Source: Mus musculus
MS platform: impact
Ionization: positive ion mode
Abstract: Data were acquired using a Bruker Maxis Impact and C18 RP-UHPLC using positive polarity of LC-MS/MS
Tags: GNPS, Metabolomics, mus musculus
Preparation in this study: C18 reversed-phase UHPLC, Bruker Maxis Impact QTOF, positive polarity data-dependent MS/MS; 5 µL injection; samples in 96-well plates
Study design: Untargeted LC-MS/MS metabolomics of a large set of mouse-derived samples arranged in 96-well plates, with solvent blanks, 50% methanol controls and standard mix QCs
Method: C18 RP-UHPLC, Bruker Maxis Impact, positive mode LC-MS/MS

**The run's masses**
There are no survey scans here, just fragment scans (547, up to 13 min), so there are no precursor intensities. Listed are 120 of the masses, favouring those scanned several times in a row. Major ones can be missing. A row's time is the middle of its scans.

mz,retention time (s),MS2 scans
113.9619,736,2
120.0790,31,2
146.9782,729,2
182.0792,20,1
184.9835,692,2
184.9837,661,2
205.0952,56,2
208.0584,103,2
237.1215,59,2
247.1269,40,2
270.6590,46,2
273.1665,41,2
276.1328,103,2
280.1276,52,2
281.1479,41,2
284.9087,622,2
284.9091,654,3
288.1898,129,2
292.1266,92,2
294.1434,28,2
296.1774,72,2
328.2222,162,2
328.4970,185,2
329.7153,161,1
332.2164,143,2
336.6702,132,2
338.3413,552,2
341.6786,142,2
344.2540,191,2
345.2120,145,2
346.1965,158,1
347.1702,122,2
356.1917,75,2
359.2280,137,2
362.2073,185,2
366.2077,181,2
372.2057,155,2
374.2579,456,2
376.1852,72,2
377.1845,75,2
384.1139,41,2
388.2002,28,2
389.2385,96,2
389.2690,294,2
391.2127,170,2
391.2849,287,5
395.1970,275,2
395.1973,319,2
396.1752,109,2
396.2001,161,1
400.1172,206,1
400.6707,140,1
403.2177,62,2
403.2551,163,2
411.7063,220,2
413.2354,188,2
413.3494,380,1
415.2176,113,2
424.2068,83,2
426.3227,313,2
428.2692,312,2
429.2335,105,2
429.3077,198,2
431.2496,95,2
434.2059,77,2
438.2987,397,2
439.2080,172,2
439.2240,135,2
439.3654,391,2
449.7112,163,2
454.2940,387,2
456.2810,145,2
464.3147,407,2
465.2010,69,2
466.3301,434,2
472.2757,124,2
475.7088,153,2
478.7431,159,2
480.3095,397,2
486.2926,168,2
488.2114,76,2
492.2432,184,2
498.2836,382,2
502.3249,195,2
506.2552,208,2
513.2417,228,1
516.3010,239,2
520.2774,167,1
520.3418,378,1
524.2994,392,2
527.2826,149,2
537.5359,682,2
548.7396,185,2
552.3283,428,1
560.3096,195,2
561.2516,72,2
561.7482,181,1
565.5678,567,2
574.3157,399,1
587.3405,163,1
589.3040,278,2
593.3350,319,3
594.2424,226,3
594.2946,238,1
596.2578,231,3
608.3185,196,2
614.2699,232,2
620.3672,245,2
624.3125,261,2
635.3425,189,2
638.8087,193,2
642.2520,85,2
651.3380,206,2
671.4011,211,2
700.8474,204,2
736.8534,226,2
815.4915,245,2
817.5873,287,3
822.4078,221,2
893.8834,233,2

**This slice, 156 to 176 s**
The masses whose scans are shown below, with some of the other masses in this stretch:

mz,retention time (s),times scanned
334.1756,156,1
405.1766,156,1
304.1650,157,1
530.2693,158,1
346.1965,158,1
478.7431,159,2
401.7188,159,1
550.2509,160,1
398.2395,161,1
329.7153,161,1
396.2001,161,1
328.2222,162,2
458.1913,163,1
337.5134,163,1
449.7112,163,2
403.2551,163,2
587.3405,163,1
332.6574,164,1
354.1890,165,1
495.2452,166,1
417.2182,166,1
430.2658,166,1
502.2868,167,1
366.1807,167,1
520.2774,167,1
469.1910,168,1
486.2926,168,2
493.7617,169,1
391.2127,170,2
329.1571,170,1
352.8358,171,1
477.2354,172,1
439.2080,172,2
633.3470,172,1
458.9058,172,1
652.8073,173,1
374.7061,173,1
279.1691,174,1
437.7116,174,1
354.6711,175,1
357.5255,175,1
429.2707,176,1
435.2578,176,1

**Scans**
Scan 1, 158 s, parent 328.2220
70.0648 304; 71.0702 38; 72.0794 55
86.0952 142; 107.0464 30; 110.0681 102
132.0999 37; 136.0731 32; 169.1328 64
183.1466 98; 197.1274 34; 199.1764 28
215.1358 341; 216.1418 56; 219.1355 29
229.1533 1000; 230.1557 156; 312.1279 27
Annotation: [M+H]+ of C16H29N3O4; a weak lead is CCC(C)C(NC(=O)C1CCCN1C(=O)C(N)C(C)C)C(=O)O or something close to it.
Chance of each structure for C16H29N3O4 [M+H]+: CCC(C)C(NC(=O)C1CCCN1C(=O)C(N)C(C)C)C(=O)O: 0.32 | Diprotin B, CC(C)CC(NC(=O)C1CCCN1C(=O)C(N)C(C)C)C(=O)O: 0.21 | Ile-Pro-Val, CCC(C)C(N)C(=O)N1CCCC1C(=O)NC(C(=O)O)C(C)C: 0.04 | not listed: 0.43
Annotated peaks: 70.0648: C4H8N+ | 72.0794: C4H10N+ | 86.0952: C5H12N+ | 169.1328: C9H17N2O+ loss of C7H13NO3 | 183.1466: C10H19N2O+ loss of C6H11NO3 | 215.1358: C10H19N2O3+ loss of C6H11NO | 229.1533: C11H21N2O3+ loss of C5H9NO

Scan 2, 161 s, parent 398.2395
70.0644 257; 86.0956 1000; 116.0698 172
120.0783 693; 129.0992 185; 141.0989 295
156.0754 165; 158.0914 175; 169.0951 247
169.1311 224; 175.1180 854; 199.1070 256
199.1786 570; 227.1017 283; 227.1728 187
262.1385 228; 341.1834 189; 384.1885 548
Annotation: Small ions: 116.0698 C5H10NO2+, 86.0956 C5H12N+, 70.0644 C4H8N+. Commonly read as 86.0956 (leucine or isoleucine immonium), 70.0644 (proline immonium), though other structures fit.

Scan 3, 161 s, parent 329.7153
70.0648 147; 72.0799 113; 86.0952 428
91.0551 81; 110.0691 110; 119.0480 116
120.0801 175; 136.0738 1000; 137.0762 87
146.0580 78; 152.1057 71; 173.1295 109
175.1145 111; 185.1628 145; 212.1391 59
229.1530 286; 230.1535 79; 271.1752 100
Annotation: Small ions: 86.0952 C5H12N+, 72.0799 C4H10N+, 70.0648 C4H8N+. Commonly read as 86.0952 (leucine or isoleucine immonium), though other structures fit.

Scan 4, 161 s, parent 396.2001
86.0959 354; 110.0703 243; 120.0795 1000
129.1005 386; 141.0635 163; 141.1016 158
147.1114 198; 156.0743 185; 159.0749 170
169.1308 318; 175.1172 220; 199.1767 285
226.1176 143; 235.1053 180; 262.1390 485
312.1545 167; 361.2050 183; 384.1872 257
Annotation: Small ions: 86.0959 C5H12N+. Commonly read as 86.0959 (leucine or isoleucine immonium), though other structures fit.

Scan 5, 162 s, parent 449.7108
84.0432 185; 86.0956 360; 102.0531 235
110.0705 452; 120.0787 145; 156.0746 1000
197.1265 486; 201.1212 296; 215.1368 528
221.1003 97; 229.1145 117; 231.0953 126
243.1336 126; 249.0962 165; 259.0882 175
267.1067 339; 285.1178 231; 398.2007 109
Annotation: Small ions: 102.0531 C4H8NO2+, 86.0956 C5H12N+. Commonly read as 86.0956 (leucine or isoleucine immonium), though other structures fit.

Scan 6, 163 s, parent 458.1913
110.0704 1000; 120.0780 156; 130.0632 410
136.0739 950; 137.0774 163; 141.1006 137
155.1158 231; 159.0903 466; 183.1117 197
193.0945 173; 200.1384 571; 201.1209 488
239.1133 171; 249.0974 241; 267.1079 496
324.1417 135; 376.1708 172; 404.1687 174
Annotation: No confident match or formula.

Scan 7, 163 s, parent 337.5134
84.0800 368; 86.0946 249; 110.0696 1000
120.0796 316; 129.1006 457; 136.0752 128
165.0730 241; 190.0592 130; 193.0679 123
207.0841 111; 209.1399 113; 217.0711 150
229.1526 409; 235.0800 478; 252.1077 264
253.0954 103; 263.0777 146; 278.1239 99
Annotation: Small ions: 86.0946 C5H12N+, 84.0800 C5H10N+. Commonly read as 86.0946 (leucine or isoleucine immonium), 84.0800 (lysine or pipecolate immonium), though other structures fit.

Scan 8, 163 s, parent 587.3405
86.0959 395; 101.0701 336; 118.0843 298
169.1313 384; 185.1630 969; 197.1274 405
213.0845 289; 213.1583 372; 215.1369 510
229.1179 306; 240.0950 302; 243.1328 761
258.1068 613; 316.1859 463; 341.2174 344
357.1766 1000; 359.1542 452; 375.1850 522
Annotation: Likely formula C26H46N6O9 ([M+H]+, ion C26H47N6O9+).
Annotated peaks: 86.0959: C5H12N+ | 101.0701: C4H9N2O+ | 118.0843: C5H12NO2+ | 169.1313: C9H17N2O+ | 185.1630: C10H21N2O+ | 197.1274: C10H17N2O2+ | 213.0845: C9H13N2O4+ | 213.1583: C11H21N2O2+ | 215.1369: C10H19N2O3+ | 240.0950: C10H14N3O4+ | 258.1068: C10H16N3O5+ | 341.2174: C16H29N4O4+ | 357.1766: C15H25N4O6+ | 359.1542: C14H23N4O7+ | 375.1850: C15H27N4O7+

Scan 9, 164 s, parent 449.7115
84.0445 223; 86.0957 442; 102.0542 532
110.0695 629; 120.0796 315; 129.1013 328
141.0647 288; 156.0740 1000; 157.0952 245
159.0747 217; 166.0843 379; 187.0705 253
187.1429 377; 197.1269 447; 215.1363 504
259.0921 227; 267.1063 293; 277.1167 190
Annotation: Small ions: 102.0542 C4H8NO2+, 86.0957 C5H12N+, 84.0445 C4H6NO+. Commonly read as 86.0957 (leucine or isoleucine immonium), 84.0445 (glutamate or glutamine fragment), though other structures fit.

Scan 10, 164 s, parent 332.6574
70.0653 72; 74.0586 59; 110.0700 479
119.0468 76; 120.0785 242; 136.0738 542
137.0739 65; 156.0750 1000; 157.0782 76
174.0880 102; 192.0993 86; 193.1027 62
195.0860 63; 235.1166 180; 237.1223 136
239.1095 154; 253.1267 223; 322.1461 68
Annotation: Small ions: 74.0586 C3H8NO+, 70.0653 C4H8N+.

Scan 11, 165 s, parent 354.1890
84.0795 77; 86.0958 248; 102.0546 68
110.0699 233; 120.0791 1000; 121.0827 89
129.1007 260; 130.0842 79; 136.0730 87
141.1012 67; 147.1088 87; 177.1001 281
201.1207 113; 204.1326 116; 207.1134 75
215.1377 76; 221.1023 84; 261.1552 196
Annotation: Small ions: 102.0546 C4H8NO2+, 86.0958 C5H12N+, 84.0795 C5H10N+. Commonly read as 86.0958 (leucine or isoleucine immonium), though other structures fit.

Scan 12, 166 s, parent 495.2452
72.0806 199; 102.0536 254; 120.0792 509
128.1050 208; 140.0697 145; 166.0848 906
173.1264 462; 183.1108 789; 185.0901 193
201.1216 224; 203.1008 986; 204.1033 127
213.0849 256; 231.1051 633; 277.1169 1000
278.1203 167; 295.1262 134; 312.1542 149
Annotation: Likely formula C23H34N4O8 ([M+H]+, ion C23H35N4O8+).
Chance of each structure for C23H34N4O8 [M+H]+: CC(C)C(N)C(=O)NC(C(=O)NC(CCC(=O)O)C(=O)NC(Cc1ccccc1)C(=O)O)C(C)O (in silico): 0.19 | not listed: 0.81
Annotated peaks: 72.0806: C4H10N+ | 102.0536: C4H8NO2+ | 128.1050: C7H14NO+ | 140.0697: C7H10NO2+ | 166.0848: C9H12NO2+ | 173.1264: C8H17N2O2+ | 183.1108: C9H15N2O2+ | 185.0901: C8H13N2O3+ | 201.1216: C9H17N2O3+ | 203.1008: C8H15N2O4+ | 213.0849: C9H13N2O4+ | 231.1051: C8H15N4O4+ | 277.1169: C14H17N2O4+ | 295.1262: C14H19N2O5+

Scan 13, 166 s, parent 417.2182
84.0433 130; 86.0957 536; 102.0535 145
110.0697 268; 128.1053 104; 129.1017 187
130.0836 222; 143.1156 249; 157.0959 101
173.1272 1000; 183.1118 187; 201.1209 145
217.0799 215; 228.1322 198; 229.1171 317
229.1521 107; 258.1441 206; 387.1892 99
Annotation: Small ions: 102.0535 C4H8NO2+, 86.0957 C5H12N+. Commonly read as 86.0957 (leucine or isoleucine immonium), though other structures fit.

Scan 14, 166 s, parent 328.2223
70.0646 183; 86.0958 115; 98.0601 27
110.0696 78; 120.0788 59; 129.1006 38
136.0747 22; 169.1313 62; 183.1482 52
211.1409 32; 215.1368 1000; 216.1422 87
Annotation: Likely formula C16H29N3O4 ([M+H]+, ion C16H30N3O4+).
Chance of each structure for C16H29N3O4 [M+H]+: Leu-Pro-Val, CC(C)CC(N)C(=O)N1CCCC1C(=O)NC(C(=O)O)C(C)C: 0.27 | Ile-Pro-Val, CCC(C)C(N)C(=O)N1CCCC1C(=O)NC(C(=O)O)C(C)C: 0.23 | not listed: 0.50
Annotated peaks: 70.0646: C4H8N+ | 86.0958: C5H12N+ | 110.0696: C5H8N3+ | 169.1313: C9H17N2O+ loss of C7H13NO3 | 183.1482: C10H19N2O+ loss of C6H11NO3 | 215.1368: C10H19N2O3+ loss of C6H11NO

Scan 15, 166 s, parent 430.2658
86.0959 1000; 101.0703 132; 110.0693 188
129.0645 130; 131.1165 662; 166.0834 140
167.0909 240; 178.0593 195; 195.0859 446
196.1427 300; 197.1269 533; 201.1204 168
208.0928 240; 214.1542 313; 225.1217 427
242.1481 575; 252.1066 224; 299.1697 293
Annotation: Tentative composition C19H36N5O6+.
Annotated peaks: 86.0959: C5H12N+ | 101.0703: C4H9N2O+ | 110.0693: C5H8N3+ | 129.0645: C5H9N2O2+ | 131.1165: C6H15N2O+ | 178.0593: C8H8N3O2+ | 196.1427: C10H18N3O+ | 197.1269: C10H17N2O2+ | 214.1542: C10H20N3O2+ | 225.1217: C11H17N2O3+ | 242.1481: C11H20N3O3+ loss of C8H16N2O3 | 299.1697: C13H23N4O4+ loss of C6H13NO2

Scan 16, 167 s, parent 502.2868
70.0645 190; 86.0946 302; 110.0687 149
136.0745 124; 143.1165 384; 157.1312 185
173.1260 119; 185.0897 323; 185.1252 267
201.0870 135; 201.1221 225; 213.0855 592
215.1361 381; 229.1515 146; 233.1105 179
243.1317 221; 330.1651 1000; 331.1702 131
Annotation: Tentative composition C22H40N5O8+. This scan alone may not settle the call.
Annotated peaks: 70.0645: C4H8N+ | 86.0946: C5H12N+ | 136.0745: C8H10NO+ | 143.1165: C7H15N2O+ | 157.1312: C8H17N2O+ | 173.1260: C8H17N2O2+ | 185.0897: C8H13N2O3+ | 201.1221: C9H17N2O3+ | 213.0855: C9H13N2O4+ | 215.1361: C10H19N2O3+ | 233.1105: C9H17N2O5+ | 243.1317: C11H19N2O4+

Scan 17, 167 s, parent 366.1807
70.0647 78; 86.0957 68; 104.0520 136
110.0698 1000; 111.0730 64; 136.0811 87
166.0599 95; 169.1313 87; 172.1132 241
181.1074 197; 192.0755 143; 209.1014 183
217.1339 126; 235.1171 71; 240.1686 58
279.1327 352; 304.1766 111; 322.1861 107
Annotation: Tentative composition C16H29KN3O4+. This ion alone may not settle the call.
Annotated peaks: 70.0647: C4H8N+ | 86.0957: C5H12N+ | 110.0698: C5H8N3+ | 166.0599: C7H8N3O2+ | 169.1313: C9H17N2O+ loss of C7H12KNO3 | 181.1074: C8H18KN2+ loss of C8H11NO4 | 217.1339: C13H22K+ loss of C3H7N3O4 | 235.1171: C11H20KN2O+ loss of C5H9NO3 | 279.1327: C14H24KO3+ loss of C2H5N3O | 304.1766: C15H27KN3O+ loss of CH2O3 | 322.1861: C15H29KN3O2+ loss of CO2

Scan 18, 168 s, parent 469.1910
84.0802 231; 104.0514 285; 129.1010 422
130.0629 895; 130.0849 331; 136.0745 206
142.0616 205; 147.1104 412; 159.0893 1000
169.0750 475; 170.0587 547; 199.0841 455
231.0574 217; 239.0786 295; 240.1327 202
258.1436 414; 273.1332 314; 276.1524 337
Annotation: Small ions: 147.1104 C6H15N2O2+, 84.0802 C5H10N+. Commonly read as 84.0802 (lysine or pipecolate immonium), though other structures fit.

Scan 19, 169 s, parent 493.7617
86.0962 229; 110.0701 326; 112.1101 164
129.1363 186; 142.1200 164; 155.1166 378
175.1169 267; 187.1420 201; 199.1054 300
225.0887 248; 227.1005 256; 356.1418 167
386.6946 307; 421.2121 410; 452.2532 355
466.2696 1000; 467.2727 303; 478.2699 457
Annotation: Small ions: 129.1363 C7H17N2+, 112.1101 C7H14N+, 86.0962 C5H12N+. Commonly read as 86.0962 (leucine or isoleucine immonium), though other structures fit.

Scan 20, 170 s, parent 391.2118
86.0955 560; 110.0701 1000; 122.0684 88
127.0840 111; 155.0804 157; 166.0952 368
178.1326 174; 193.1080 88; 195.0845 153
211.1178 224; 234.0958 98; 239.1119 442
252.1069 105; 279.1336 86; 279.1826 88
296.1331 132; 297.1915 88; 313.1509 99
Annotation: Small ions: 86.0955 C5H12N+. Commonly read as 86.0955 (leucine or isoleucine immonium), though other structures fit.

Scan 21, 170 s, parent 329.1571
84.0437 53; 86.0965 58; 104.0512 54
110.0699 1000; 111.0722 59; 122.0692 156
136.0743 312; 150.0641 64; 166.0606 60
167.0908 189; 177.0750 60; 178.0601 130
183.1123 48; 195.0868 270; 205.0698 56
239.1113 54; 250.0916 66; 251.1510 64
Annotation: Small ions: 86.0965 C5H12N+, 84.0437 C4H6NO+.

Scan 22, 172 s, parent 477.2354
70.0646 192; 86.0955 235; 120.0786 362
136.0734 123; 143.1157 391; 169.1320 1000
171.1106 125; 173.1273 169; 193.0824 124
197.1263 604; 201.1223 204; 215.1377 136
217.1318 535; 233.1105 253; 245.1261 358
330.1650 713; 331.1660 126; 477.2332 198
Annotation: Tentative composition C23H33N4O7+. This ion alone may not settle the call.
Annotated peaks: 70.0646: C4H8N+ | 86.0955: C5H12N+ | 143.1157: C7H15N2O+ | 169.1320: C9H17N2O+ | 171.1106: C8H15N2O2+ | 173.1273: C8H17N2O2+ | 197.1263: C10H17N2O2+ | 201.1223: C9H17N2O3+ | 215.1377: C10H19N2O3+ | 217.1318: C13H17N2O+ | 233.1105: C9H17N2O5+ | 245.1261: C14H17N2O2+ | 477.2332: C23H33N4O7+ precursor

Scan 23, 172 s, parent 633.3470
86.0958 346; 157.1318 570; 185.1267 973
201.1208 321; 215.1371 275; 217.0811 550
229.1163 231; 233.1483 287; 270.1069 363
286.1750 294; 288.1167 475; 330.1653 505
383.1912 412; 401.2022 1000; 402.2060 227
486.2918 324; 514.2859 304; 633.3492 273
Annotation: Likely formula C27H48N6O11 ([M+H]+, ion C27H49N6O11+).
Annotated peaks: 86.0958: C5H12N+ | 157.1318: C8H17N2O+ | 185.1267: C9H17N2O2+ | 201.1208: C9H17N2O3+ | 215.1371: C10H19N2O3+ | 270.1069: C11H16N3O5+ | 288.1167: C11H18N3O6+ | 383.1912: C17H27N4O6+ | 401.2022: C17H29N4O7+

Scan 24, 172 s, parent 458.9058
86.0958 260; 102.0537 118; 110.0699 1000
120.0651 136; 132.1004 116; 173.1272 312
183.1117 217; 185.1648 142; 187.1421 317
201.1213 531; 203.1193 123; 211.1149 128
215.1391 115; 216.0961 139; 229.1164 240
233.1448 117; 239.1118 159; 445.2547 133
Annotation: Small ions: 102.0537 C4H8NO2+, 86.0958 C5H12N+. Commonly read as 86.0958 (leucine or isoleucine immonium), though other structures fit.

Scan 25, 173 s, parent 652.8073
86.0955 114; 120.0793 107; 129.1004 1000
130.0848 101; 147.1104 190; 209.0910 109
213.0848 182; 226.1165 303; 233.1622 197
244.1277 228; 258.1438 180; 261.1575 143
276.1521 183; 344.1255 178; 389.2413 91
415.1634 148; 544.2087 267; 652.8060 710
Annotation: Small ions: 147.1104 C6H15N2O2+, 86.0955 C5H12N+.

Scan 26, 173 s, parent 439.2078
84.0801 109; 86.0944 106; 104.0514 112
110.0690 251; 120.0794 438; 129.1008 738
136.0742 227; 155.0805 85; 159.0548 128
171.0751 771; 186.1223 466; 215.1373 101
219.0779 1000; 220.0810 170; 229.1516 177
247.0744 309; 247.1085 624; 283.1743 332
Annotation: Small ions: 86.0944 C5H12N+, 84.0801 C5H10N+.

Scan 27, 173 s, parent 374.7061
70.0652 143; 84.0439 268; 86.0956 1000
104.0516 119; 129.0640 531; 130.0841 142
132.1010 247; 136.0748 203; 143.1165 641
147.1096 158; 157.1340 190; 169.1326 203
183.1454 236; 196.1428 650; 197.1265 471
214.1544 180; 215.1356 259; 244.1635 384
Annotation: Small ions: 86.0956 C5H12N+, 84.0439 C4H6NO+, 70.0652 C4H8N+. Commonly read as 86.0956 (leucine or isoleucine immonium), 84.0439 (glutamate or glutamine fragment), though other structures fit.

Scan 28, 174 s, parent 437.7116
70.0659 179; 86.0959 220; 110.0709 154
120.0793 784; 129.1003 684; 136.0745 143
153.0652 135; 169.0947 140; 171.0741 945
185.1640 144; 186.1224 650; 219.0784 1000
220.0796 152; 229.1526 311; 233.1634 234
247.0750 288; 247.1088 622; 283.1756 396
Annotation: Small ions: 86.0959 C5H12N+, 70.0659 C4H8N+. Commonly read as 86.0959 (leucine or isoleucine immonium), 70.0659 (proline immonium), though other structures fit.

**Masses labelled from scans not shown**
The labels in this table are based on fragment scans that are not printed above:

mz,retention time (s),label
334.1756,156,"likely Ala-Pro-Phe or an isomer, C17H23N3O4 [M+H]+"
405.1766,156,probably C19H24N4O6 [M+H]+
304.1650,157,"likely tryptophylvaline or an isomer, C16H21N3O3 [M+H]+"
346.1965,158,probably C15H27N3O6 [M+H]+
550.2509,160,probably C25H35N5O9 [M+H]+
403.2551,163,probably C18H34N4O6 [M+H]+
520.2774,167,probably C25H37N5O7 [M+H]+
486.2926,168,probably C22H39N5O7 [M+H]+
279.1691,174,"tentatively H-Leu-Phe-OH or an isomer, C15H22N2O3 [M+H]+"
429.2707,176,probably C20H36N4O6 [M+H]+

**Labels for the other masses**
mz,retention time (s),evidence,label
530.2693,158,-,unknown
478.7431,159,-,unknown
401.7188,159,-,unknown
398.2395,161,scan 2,unknown
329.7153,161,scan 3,unknown
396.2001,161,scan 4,unknown
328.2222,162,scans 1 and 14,"tentatively CCC(C)C(NC(=O)C1CCCN1C(=O)C(N)C(C)C)C(=O)O or an isomer, C16H29N3O4 [M+H]+"
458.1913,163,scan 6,unknown
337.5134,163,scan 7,unknown
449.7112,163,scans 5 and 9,unknown
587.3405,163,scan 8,probably C26H46N6O9 [M+H]+
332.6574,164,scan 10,unknown
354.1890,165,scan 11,unknown
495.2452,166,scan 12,probably C23H34N4O8 [M+H]+
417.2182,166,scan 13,unknown
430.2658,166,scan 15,tentatively C19H36N5O6+
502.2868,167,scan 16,tentatively C22H40N5O8+
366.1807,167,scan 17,tentatively C16H29KN3O4+
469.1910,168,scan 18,unknown
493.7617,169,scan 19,unknown
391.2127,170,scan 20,unknown
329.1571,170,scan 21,unknown
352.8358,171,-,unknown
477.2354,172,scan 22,tentatively C23H33N4O7+
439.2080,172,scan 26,unknown
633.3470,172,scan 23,probably C27H48N6O11 [M+H]+
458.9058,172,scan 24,unknown
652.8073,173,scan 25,unknown
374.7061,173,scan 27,unknown
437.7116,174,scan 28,unknown
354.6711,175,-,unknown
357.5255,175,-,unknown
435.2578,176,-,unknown